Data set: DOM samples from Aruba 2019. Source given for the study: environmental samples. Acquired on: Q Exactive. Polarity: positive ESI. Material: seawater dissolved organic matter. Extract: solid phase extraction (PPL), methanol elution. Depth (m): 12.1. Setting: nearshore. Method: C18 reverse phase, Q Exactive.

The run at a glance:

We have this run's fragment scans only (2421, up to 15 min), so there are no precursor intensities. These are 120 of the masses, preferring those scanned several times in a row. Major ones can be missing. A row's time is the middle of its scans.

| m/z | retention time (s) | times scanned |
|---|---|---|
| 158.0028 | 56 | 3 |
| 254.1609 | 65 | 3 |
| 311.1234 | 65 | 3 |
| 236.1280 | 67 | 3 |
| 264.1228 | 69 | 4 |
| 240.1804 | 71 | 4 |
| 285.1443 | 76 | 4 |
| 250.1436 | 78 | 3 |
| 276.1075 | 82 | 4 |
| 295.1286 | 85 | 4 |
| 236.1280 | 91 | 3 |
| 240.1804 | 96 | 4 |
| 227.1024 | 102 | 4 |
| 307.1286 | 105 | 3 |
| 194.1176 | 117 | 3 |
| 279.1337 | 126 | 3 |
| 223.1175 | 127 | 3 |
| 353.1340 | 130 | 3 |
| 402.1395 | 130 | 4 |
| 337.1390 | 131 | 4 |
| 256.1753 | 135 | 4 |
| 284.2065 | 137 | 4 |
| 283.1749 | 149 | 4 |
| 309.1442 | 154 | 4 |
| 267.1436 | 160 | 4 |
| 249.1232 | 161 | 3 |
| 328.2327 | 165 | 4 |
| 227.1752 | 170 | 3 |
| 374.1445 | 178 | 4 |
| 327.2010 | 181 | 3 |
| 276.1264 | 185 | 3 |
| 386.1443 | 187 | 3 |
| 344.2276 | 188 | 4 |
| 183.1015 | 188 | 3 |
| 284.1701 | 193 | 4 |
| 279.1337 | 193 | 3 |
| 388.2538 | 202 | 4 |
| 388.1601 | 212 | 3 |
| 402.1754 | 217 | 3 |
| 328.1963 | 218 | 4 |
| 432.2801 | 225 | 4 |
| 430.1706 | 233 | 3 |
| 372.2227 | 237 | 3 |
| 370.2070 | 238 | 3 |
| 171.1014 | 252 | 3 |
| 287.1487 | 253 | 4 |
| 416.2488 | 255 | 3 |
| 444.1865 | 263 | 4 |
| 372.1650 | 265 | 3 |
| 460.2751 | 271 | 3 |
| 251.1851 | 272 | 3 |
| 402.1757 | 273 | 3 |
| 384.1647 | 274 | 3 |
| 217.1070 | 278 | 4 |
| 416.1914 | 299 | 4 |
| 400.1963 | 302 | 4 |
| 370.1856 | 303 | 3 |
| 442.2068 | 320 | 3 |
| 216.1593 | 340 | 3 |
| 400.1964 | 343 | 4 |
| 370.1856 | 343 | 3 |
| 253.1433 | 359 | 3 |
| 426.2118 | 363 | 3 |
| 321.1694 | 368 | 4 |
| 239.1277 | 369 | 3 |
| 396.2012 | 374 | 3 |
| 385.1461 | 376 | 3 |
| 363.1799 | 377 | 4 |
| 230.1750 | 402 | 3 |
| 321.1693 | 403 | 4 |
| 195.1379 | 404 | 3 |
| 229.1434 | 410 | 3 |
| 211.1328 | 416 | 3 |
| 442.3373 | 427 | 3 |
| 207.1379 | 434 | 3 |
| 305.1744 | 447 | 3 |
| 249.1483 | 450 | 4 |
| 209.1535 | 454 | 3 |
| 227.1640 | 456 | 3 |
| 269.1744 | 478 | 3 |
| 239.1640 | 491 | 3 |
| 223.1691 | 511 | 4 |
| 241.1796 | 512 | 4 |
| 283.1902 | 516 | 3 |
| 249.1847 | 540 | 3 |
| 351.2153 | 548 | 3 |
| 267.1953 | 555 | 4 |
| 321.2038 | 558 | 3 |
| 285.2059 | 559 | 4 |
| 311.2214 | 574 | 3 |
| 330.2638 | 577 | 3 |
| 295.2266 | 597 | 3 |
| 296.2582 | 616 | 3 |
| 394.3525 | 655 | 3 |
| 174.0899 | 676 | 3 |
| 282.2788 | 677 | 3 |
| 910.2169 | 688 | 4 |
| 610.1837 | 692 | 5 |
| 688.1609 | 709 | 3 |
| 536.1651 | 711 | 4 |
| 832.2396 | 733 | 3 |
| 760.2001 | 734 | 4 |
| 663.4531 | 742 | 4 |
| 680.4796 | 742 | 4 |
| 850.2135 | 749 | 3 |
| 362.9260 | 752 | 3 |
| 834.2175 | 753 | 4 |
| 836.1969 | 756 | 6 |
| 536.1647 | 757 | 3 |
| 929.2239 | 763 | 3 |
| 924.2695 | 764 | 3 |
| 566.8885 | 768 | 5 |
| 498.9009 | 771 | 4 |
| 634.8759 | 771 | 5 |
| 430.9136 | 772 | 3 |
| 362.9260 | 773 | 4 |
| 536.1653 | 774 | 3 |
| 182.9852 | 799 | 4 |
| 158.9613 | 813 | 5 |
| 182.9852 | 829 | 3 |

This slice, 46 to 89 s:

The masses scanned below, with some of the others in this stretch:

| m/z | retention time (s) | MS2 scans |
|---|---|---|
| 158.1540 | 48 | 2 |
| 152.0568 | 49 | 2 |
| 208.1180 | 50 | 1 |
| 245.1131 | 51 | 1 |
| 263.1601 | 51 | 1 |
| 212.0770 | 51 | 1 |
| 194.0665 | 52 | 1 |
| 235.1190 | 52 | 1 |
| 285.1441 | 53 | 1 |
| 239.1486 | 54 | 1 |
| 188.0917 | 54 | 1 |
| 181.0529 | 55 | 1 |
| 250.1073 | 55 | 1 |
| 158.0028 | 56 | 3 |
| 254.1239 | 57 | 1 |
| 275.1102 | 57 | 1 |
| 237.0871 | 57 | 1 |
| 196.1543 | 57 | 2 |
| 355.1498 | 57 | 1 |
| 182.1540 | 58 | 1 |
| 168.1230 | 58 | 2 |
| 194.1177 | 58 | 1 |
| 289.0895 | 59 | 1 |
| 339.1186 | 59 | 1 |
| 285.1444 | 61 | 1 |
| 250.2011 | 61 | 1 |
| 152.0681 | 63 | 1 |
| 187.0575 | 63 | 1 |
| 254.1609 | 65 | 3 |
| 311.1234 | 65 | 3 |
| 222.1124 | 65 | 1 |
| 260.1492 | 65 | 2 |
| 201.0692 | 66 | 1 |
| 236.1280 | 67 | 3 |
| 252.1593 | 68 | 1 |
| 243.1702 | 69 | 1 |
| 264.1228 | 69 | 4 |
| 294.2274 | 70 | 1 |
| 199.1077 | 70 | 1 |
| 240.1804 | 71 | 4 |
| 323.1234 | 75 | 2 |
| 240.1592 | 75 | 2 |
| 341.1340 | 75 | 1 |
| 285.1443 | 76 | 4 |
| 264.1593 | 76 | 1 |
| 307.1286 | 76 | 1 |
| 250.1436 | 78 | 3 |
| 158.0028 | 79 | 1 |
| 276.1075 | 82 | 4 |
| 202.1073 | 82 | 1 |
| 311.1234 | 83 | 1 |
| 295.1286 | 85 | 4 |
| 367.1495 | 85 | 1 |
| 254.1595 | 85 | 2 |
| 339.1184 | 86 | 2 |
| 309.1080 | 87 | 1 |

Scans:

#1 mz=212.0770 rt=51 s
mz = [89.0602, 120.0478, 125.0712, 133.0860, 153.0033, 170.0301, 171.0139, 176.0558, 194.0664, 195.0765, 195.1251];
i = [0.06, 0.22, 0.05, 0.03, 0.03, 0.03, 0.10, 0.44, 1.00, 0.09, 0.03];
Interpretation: Best ion formula, uncertain: C6H14NO7+. This ion alone may not settle the call.
Annotated peaks: 194.0664 C6H12NO6+ loss of H2O; 176.0558 C6H10NO5+ loss of 2 H2O; 89.0602 C4H9O2+

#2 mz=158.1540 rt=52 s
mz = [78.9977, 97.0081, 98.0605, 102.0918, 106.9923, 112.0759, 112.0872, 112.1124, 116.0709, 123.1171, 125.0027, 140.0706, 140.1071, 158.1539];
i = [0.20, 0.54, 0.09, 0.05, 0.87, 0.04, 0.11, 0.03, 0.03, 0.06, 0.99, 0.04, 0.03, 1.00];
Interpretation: Best ion formula, uncertain: C9H20NO+. This scan alone may not settle the call. Much of the strong signal is not assigned to this ion.

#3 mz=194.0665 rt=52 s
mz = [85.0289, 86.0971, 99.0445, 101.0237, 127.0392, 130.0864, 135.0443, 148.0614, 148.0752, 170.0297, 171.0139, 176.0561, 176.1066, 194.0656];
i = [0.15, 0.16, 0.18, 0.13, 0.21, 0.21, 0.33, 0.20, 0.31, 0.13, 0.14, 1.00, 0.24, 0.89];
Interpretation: Likely formula C6H11NO6 ([M+H]+, ion C6H12NO6+).
Annotated peaks: 194.0656 precursor; 176.0561 C6H10NO5+ loss of H2O; 148.0614 C5H10NO4+ loss of CH2O2; 101.0237 C4H5O3+ loss of C2H7NO3; 99.0445 C5H7O2+ loss of CH5NO4; 85.0289 C4H5O2+

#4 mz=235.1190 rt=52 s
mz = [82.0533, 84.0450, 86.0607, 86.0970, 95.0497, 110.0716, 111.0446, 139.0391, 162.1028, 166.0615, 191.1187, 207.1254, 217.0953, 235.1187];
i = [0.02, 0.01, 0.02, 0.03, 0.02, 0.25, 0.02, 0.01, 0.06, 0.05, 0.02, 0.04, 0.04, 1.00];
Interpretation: [M+H]+ of C11H14N4O2; best candidate, uncertain: Cyclo(his-pro), O=C1C(Cc2cnc[nH]2)N=C(O)C2CCCN12.
Annotated peaks: 235.1187 precursor; 166.0615 C7H8N3O2+ loss of C4H7N; 162.1028 C9H12N3+ loss of C2H3NO2; 111.0446 C6H7O2+; 110.0716 C5H8N3+; 95.0497 C6H7O+; 86.0970 C5H12N+; 86.0607 C4H8NO+; 84.0450 C4H6NO+
Chance of each structure for C11H14N4O2 [M+H]+: Cyclo(his-pro), O=C1C(Cc2cnc[nH]2)N=C(O)C2CCCN12: 0.61; none of these: 0.39

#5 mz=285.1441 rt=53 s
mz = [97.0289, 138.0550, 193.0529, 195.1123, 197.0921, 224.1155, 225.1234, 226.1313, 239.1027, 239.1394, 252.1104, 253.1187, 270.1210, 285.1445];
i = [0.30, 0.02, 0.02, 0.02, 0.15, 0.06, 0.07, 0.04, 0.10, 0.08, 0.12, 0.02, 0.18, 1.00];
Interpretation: Likely Palythene, CC=CNC1=C(OC)C(=NCC(=O)O)CC(O)(CO)C1 (C13H20N2O5, [M+H]+). Likely class: Carboxylic acids and derivatives.
Annotated peaks: 285.1445 precursor; 270.1210 C12H18N2O5+•; 253.1187 C12H17N2O4+ loss of CH4O; 252.1104 C12H16N2O4+•; 239.1394 C12H19N2O3+ loss of CH2O2; 239.1027 C11H15N2O4+ loss of C2H6O; 226.1313 C11H18N2O3+•; 225.1234 C11H17N2O3+ (piece *N=C1CC(O)(CO)CC(NC=CC)=C1OC); 224.1155 C11H16N2O3+•; 197.0921 C9H13N2O3+ loss of C4H8O2; 195.1123 C10H15N2O2+ loss of C3H6O3; 138.0550 C7H8NO2+; 97.0289 C5H5O2+
Chance of each structure for C13H20N2O5 [M+H]+: Palythene, CC=CNC1=C(OC)C(=NCC(=O)O)CC(O)(CO)C1: 0.73; none of these: 0.27

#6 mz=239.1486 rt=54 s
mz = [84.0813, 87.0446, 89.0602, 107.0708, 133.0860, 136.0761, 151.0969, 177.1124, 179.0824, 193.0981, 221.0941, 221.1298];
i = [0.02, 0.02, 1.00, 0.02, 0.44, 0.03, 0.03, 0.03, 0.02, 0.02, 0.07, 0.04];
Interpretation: Likely pentaethylene glycol, OCCOCCOCCOCCOCCO (C10H22O6, [M+H]+). Likely class: Organooxygen compounds.
Annotated peaks: 133.0860 C6H13O3+ (piece *CCOCCOCCO); 89.0602 C4H9O2+ (piece *CCOCCO)
Chance of each structure for C10H22O6 [M+H]+: pentaethylene glycol, OCCOCCOCCOCCOCCO: 0.83; none of these: 0.17

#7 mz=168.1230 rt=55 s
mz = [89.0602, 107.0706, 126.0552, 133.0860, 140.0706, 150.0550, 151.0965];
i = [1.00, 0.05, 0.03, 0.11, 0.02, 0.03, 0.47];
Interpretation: Likely Triethylene glycol, OCCOCCOCCO (C6H14O4, [M+NH4]+).
Annotated peaks: 151.0965 C6H15O4+ loss of NH3; 133.0860 C6H13O3+ loss of H2O + NH3; 107.0706 C4H11O3+ (piece *OCCOCCO); 89.0602 C4H9O2+ (piece *CCOCCO)
Chance of each structure for C6H14O4 [M+NH4]+: Triethylene glycol, OCCOCCOCCO: 0.81; none of these: 0.19

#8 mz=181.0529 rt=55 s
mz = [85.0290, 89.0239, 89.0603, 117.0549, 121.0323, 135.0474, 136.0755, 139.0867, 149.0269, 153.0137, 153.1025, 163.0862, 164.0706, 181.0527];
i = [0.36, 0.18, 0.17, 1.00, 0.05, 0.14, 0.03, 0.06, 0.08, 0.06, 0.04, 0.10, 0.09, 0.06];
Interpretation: Likely formula C6H12O4S ([M+H]+, ion C6H13O4S+).
Annotated peaks: 181.0527 precursor; 149.0269 C5H9O3S+ loss of CH4O; 135.0474 C5H11O2S+ loss of CH2O2; 121.0323 C4H9O2S+ loss of C2H4O2; 117.0549 C5H9O3+ loss of CH4OS; 89.0603 C4H9O2+ loss of C2H4O2S; 89.0239 C3H5O3+ loss of C3H8OS; 85.0290 C4H5O2+

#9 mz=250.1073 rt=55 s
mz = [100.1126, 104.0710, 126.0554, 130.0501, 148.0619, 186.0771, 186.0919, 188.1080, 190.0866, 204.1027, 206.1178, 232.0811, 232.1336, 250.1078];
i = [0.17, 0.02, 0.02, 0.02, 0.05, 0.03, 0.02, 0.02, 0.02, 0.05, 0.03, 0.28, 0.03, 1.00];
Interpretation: Best ion formula, uncertain: C13H16NO4+.

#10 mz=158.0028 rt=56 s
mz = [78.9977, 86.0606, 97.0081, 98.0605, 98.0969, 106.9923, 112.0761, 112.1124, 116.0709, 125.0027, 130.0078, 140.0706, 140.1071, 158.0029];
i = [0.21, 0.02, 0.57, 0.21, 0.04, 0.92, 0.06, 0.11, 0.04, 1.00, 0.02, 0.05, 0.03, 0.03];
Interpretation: No confident formula. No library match.

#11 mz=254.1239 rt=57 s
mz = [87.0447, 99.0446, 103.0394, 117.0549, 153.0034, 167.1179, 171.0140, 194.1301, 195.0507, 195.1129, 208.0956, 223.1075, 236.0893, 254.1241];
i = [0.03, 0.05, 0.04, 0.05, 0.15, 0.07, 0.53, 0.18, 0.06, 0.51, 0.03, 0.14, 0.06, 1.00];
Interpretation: Neutral losses: C3H9N to 195.0507. Fragments with one fitting formula: 117.0549 C5H9O3+, 103.0394 C4H7O3+, 87.0447 C4H7O2+. No confident formula. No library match.

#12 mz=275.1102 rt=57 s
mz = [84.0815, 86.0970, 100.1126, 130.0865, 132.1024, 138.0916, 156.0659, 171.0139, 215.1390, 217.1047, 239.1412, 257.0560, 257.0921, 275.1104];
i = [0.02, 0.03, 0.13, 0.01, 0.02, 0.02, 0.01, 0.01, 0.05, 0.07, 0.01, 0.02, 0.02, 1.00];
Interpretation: Fragments with one fitting formula: 156.0659 C7H10NO3+, 138.0916 C8H12NO+, 132.1024 C6H14NO2+, 130.0865 C6H12NO2+, 100.1126 C6H14N+, 86.0970 C5H12N+. Possible markers: 86.0970 (leucine or isoleucine immonium). No confident formula. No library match.

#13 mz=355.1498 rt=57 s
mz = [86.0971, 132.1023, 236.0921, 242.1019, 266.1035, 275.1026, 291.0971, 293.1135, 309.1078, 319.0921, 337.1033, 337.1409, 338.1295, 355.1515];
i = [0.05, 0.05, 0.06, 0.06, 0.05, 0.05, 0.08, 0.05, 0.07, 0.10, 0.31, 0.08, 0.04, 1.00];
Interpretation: Best ion formula, uncertain: C16H23N2O7+. This ion alone may not settle the call.
Annotated peaks: 355.1515 precursor; 337.1409 C16H21N2O6+ loss of H2O; 309.1078 C14H17N2O6+ loss of C2H6O; 293.1135 C14H17N2O5+ loss of C2H6O2; 291.0971 C14H15N2O5+; 275.1026 C14H15N2O4+; 266.1035 C13H16NO5+ loss of C3H7NO2; 242.1019 C11H16NO5+; 236.0921 C12H14NO4+; 132.1023 C6H14NO2+; 86.0971 C5H12N+

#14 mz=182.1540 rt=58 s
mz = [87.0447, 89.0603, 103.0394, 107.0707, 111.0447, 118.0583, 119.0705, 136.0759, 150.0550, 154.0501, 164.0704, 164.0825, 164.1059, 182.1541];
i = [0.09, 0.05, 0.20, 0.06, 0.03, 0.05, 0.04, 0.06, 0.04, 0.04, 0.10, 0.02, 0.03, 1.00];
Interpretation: Best ion formula, uncertain: C11H20NO+.

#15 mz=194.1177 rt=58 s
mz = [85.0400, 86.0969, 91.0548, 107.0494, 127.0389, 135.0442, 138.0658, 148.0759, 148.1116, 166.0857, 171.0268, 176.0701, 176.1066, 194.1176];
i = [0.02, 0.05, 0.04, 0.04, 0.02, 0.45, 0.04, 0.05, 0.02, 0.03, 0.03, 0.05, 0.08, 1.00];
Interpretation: Likely formula C11H15NO2 ([M+H]+, ion C11H16NO2+).
Annotated peaks: 194.1176 precursor; 176.1066 C11H14NO+ loss of H2O; 166.0857 C9H12NO2+ loss of C2H4; 148.1116 C10H14N+ loss of CH2O2; 148.0759 C9H10NO+ loss of C2H6O; 135.0442 C8H7O2+ loss of C3H9N; 107.0494 C7H7O+ loss of C4H9NO; 91.0548 C7H7+; 86.0969 C5H12N+

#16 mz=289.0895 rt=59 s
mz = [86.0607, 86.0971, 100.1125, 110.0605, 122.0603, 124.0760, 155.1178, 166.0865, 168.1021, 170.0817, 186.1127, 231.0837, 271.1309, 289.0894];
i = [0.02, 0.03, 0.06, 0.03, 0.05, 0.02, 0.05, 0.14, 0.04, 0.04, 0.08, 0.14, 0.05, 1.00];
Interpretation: Fragments with one fitting formula: 170.0817 C8H12NO3+, 166.0865 C9H12NO2+, 124.0760 C7H10NO+, 122.0603 C7H8NO+, 110.0605 C6H8NO+. No confident formula. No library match.

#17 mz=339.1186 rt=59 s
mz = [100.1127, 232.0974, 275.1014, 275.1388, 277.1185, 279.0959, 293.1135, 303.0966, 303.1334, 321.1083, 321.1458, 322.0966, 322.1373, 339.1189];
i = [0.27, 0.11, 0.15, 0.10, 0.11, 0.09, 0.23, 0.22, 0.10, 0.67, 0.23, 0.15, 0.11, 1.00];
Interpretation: Likely formula C15H18N2O7 ([M+H]+, ion C15H19N2O7+).
Annotated peaks: 339.1189 precursor; 321.1083 C15H17N2O6+ loss of H2O; 293.1135 C14H17N2O5+ loss of CH2O2; 277.1185 C14H17N2O4+ loss of CH2O3; 232.0974 C13H14NO3+; 100.1127 C6H14N+

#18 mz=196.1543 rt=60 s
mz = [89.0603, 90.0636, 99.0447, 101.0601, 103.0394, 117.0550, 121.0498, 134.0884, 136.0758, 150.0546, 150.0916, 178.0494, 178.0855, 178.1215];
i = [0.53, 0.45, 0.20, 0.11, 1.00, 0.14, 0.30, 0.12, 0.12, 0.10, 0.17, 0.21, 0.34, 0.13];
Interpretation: Best ion formula, uncertain: C8H22NO4+. The call may need more than this one scan.

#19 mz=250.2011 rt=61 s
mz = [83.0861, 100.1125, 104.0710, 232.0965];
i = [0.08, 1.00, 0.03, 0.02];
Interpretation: [M+H]+ of C12H27NO4; best candidate, uncertain: 2-[2-[2-(6-aminohexoxy)ethoxy]ethoxy]ethanol, NCCCCCCOCCOCCOCCO. Likely class: Organooxygen compounds.
Annotated peaks: 100.1125 C6H14N+; 83.0861 C6H11+
Chance of each structure for C12H27NO4 [M+H]+: 2-[2-[2-(6-aminohexoxy)ethoxy]ethoxy]ethanol, NCCCCCCOCCOCCOCCO: 0.52; none of these: 0.48

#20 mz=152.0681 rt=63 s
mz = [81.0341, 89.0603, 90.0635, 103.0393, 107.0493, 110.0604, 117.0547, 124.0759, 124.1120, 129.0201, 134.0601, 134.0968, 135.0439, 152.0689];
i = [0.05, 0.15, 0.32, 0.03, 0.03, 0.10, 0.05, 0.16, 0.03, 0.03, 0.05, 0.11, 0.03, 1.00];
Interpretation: Fragments with one fitting formula: 110.0604 C6H8NO+, 89.0603 C4H9O2+. Possible markers: 89.0603 (polyethylene glycol unit). No confident formula. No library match.

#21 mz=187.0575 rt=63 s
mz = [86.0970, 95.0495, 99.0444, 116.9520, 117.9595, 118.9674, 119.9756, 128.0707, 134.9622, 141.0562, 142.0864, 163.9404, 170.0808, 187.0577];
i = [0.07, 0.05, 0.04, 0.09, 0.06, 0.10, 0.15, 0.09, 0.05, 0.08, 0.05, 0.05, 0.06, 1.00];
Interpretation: No confident formula. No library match.

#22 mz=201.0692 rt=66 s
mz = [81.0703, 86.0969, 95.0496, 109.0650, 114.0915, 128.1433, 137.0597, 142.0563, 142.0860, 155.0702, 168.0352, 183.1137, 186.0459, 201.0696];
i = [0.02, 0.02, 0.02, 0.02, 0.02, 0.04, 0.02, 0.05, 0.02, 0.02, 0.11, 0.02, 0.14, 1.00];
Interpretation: Best ion formula, uncertain: C8H13N2O2S+.
Annotated peaks: 201.0696 precursor; 186.0459 C7H10N2O2S+•; 168.0352 C7H8N2OS+•; 142.0860 C7H12NO2+ loss of CHNS; 137.0597 C8H9O2+ loss of H4N2S; 114.0915 C6H12NO+ loss of C2HNOS; 109.0650 C7H9O+ loss of CH4N2OS; 95.0496 C6H7O+; 86.0969 C5H12N+; 81.0703 C6H9+

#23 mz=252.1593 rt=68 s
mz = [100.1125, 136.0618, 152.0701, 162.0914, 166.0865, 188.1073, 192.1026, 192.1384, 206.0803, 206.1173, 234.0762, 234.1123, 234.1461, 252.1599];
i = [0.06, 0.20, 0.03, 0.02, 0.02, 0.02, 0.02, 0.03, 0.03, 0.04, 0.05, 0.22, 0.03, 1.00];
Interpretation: Best ion formula, uncertain: C14H22NO3+.

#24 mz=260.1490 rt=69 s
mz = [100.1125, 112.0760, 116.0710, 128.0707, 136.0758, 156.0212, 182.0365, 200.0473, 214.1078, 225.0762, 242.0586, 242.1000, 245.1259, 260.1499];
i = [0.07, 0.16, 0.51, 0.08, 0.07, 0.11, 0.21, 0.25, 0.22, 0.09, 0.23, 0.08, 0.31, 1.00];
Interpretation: Likely formula C12H21NO5 ([M+H]+, ion C12H22NO5+).
Annotated peaks: 260.1499 precursor; 214.1078 C10H16NO4+ loss of C2H6O; 136.0758 C8H10NO+; 128.0707 C6H10NO2+; 116.0710 C5H10NO2+; 112.0760 C6H10NO+; 100.1125 C6H14N+
Chance of each structure for C12H21NO5 [M+H]+: Celgosivir, CCCC(=O)OC1CN2CCC(O)C2C(O)C1O: 0.24; none of these: 0.76

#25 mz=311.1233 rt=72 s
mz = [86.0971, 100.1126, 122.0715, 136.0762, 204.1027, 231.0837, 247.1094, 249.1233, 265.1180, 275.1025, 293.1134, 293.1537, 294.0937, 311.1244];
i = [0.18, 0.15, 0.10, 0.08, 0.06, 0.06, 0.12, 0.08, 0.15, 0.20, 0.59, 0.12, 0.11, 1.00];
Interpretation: Likely formula C14H18N2O6 ([M+H]+, ion C14H19N2O6+). Likely class: Carboxylic acids and derivatives.
Annotated peaks: 311.1244 precursor; 293.1134 C14H17N2O5+ loss of H2O; 275.1025 C14H15N2O4+ loss of 2 H2O; 265.1180 C13H17N2O4+ loss of CH2O2; 249.1233 C13H17N2O3+ loss of CH2O3; 204.1027 C12H14NO2+; 136.0762 C8H10NO+; 100.1126 C6H14N+; 86.0971 C5H12N+

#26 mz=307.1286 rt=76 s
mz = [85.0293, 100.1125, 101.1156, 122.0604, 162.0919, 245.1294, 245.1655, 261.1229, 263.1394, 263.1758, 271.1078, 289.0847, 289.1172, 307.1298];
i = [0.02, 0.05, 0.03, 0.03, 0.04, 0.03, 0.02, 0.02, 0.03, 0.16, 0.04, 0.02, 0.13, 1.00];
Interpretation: Best ion formula, uncertain: C15H19N2O5+.

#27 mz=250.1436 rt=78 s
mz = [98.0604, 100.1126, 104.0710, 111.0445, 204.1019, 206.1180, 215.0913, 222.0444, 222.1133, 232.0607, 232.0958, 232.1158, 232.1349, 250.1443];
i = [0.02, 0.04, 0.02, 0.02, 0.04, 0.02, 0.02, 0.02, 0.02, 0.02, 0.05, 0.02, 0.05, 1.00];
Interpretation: Composition C14H20NO3+; not identified further.
Annotated peaks: 250.1443 precursor; 222.1133 C12H16NO3+ loss of C2H4; 206.1180 C12H16NO2+ loss of C2H4O; 204.1019 C12H14NO2+ loss of C2H6O; 111.0445 C6H7O2+; 104.0710 C4H10NO2+; 100.1126 C6H14N+; 98.0604 C5H8NO+

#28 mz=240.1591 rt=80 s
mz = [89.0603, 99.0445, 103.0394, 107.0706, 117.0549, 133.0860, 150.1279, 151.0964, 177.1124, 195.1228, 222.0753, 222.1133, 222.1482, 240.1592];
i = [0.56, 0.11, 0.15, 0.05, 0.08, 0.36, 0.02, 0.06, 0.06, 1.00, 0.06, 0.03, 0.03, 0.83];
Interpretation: Best ion formula, uncertain: C13H22NO3+. This ion alone may not settle the call.
Annotated peaks: 240.1592 precursor; 117.0549 C5H9O3+; 107.0706 C4H11O3+; 103.0394 C4H7O3+; 99.0445 C5H7O2+

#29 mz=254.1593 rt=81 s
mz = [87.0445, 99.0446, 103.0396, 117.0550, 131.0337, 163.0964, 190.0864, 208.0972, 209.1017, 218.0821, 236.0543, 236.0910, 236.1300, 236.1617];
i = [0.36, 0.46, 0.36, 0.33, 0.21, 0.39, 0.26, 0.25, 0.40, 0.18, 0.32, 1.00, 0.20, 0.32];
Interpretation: Best ion formula, uncertain: C10H24NO6+. The call may need more than this one scan.

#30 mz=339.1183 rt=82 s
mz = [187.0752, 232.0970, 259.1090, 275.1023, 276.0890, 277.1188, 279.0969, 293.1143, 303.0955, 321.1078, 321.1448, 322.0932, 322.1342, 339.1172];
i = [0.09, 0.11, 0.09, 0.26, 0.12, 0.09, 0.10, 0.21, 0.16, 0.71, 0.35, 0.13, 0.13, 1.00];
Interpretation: Likely formula C15H18N2O7 ([M+H]+, ion C15H19N2O7+).
Annotated peaks: 339.1172 precursor; 322.0932 C15H16NO7+ loss of NH3; 321.1078 C15H17N2O6+ loss of H2O; 293.1143 C14H17N2O5+ loss of CH2O2; 279.0969 C13H15N2O5+ loss of C2H4O2; 277.1188 C14H17N2O4+ loss of CH2O3; 275.1023 C14H15N2O4+ loss of CH2O2 + H2O; 259.1090 C14H15N2O3+ loss of CH4O4; 232.0970 C13H14NO3+; 187.0752 C12H11O2+

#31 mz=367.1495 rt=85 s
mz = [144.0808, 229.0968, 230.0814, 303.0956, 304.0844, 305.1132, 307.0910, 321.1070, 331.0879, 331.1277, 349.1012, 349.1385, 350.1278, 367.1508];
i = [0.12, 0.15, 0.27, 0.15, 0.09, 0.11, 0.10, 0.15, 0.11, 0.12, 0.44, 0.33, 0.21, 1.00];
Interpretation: Likely formula C17H22N2O7 ([M+H]+, ion C17H23N2O7+).

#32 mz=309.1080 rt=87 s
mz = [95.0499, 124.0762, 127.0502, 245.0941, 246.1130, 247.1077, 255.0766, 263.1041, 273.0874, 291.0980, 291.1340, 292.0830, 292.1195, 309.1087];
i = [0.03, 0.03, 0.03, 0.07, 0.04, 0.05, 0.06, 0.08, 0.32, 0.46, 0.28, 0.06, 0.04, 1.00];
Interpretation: Likely formula C14H16N2O6 ([M+H]+, ion C14H17N2O6+).
Annotated peaks: 309.1087 precursor; 291.0980 C14H15N2O5+ loss of H2O; 273.0874 C14H13N2O4+ loss of 2 H2O; 255.0766 C14H11N2O3+ loss of 3 H2O; 247.1077 C13H15N2O3+ loss of CH2O3; 127.0502 C5H7N2O2+; 124.0762 C7H10NO+; 95.0499 C6H7O+

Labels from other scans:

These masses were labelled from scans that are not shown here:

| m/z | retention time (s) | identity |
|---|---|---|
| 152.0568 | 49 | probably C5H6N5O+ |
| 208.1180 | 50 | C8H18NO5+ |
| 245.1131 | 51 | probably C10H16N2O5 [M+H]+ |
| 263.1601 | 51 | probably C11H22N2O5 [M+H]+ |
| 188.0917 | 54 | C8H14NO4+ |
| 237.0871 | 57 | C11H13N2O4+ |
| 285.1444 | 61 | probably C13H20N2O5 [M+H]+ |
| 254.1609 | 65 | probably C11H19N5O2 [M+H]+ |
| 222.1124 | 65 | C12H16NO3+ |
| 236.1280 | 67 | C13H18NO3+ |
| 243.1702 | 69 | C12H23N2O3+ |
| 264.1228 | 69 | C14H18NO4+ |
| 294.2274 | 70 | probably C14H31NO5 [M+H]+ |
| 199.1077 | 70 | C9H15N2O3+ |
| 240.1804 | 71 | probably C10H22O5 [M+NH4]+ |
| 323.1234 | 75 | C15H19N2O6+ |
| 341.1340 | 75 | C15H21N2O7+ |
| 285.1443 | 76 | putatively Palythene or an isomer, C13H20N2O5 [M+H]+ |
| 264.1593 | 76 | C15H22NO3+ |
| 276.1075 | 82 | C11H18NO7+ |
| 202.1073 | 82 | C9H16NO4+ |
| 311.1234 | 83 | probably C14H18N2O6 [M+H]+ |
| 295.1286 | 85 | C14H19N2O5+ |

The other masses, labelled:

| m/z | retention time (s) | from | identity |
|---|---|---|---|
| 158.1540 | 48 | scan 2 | tentatively C9H20NO+ (the spectrum may be mixed) |
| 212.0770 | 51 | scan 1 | tentatively C6H14NO7+ |
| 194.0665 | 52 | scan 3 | probably C6H11NO6 [M+H]+ |
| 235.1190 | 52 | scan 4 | tentatively Cyclo(his-pro), C11H14N4O2 [M+H]+ |
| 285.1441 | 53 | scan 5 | likely Palythene, C13H20N2O5 [M+H]+ |
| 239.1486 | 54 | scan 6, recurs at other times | likely pentaethylene glycol, C10H22O6 [M+H]+, usually a lab contaminant (perhaps background, or a peak's tail) |
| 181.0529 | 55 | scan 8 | probably C6H12O4S [M+H]+ |
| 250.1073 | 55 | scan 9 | tentatively C13H16NO4+ |
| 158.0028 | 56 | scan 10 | unknown |
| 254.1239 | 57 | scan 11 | unknown |
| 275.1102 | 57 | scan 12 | unknown |
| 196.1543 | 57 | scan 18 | tentatively C8H22NO4+ |
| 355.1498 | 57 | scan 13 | tentatively C16H23N2O7+ |
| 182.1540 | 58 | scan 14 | tentatively C11H20NO+ |
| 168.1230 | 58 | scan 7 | likely Triethylene glycol, C6H14O4 [M+NH4]+, usually a lab contaminant |
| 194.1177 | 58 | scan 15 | probably C11H15NO2 [M+H]+ |
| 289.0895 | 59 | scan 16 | unknown |
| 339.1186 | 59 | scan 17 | probably C15H18N2O7 [M+H]+ |
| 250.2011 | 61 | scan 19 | tentatively 2-[2-[2-(6-aminohexoxy)ethoxy]ethoxy]ethanol, C12H27NO4 [M+H]+, usually a lab contaminant |
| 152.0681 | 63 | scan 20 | unknown |
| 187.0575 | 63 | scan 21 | unknown |
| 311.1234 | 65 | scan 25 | probably C14H18N2O6 [M+H]+ |
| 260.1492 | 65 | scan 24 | probably C12H21NO5 [M+H]+ |
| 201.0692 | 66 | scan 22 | tentatively C8H13N2O2S+ |
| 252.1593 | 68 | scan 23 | tentatively C14H22NO3+ |
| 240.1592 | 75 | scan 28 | tentatively C13H22NO3+ |
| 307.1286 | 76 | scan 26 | tentatively C15H19N2O5+ |
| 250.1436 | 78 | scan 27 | C14H20NO3+ |
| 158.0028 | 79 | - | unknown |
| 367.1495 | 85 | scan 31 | probably C17H22N2O7 [M+H]+ |
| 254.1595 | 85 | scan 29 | tentatively C10H24NO6+ |
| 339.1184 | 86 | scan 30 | probably C15H18N2O7 [M+H]+ |
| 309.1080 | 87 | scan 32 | probably C14H16N2O6 [M+H]+ |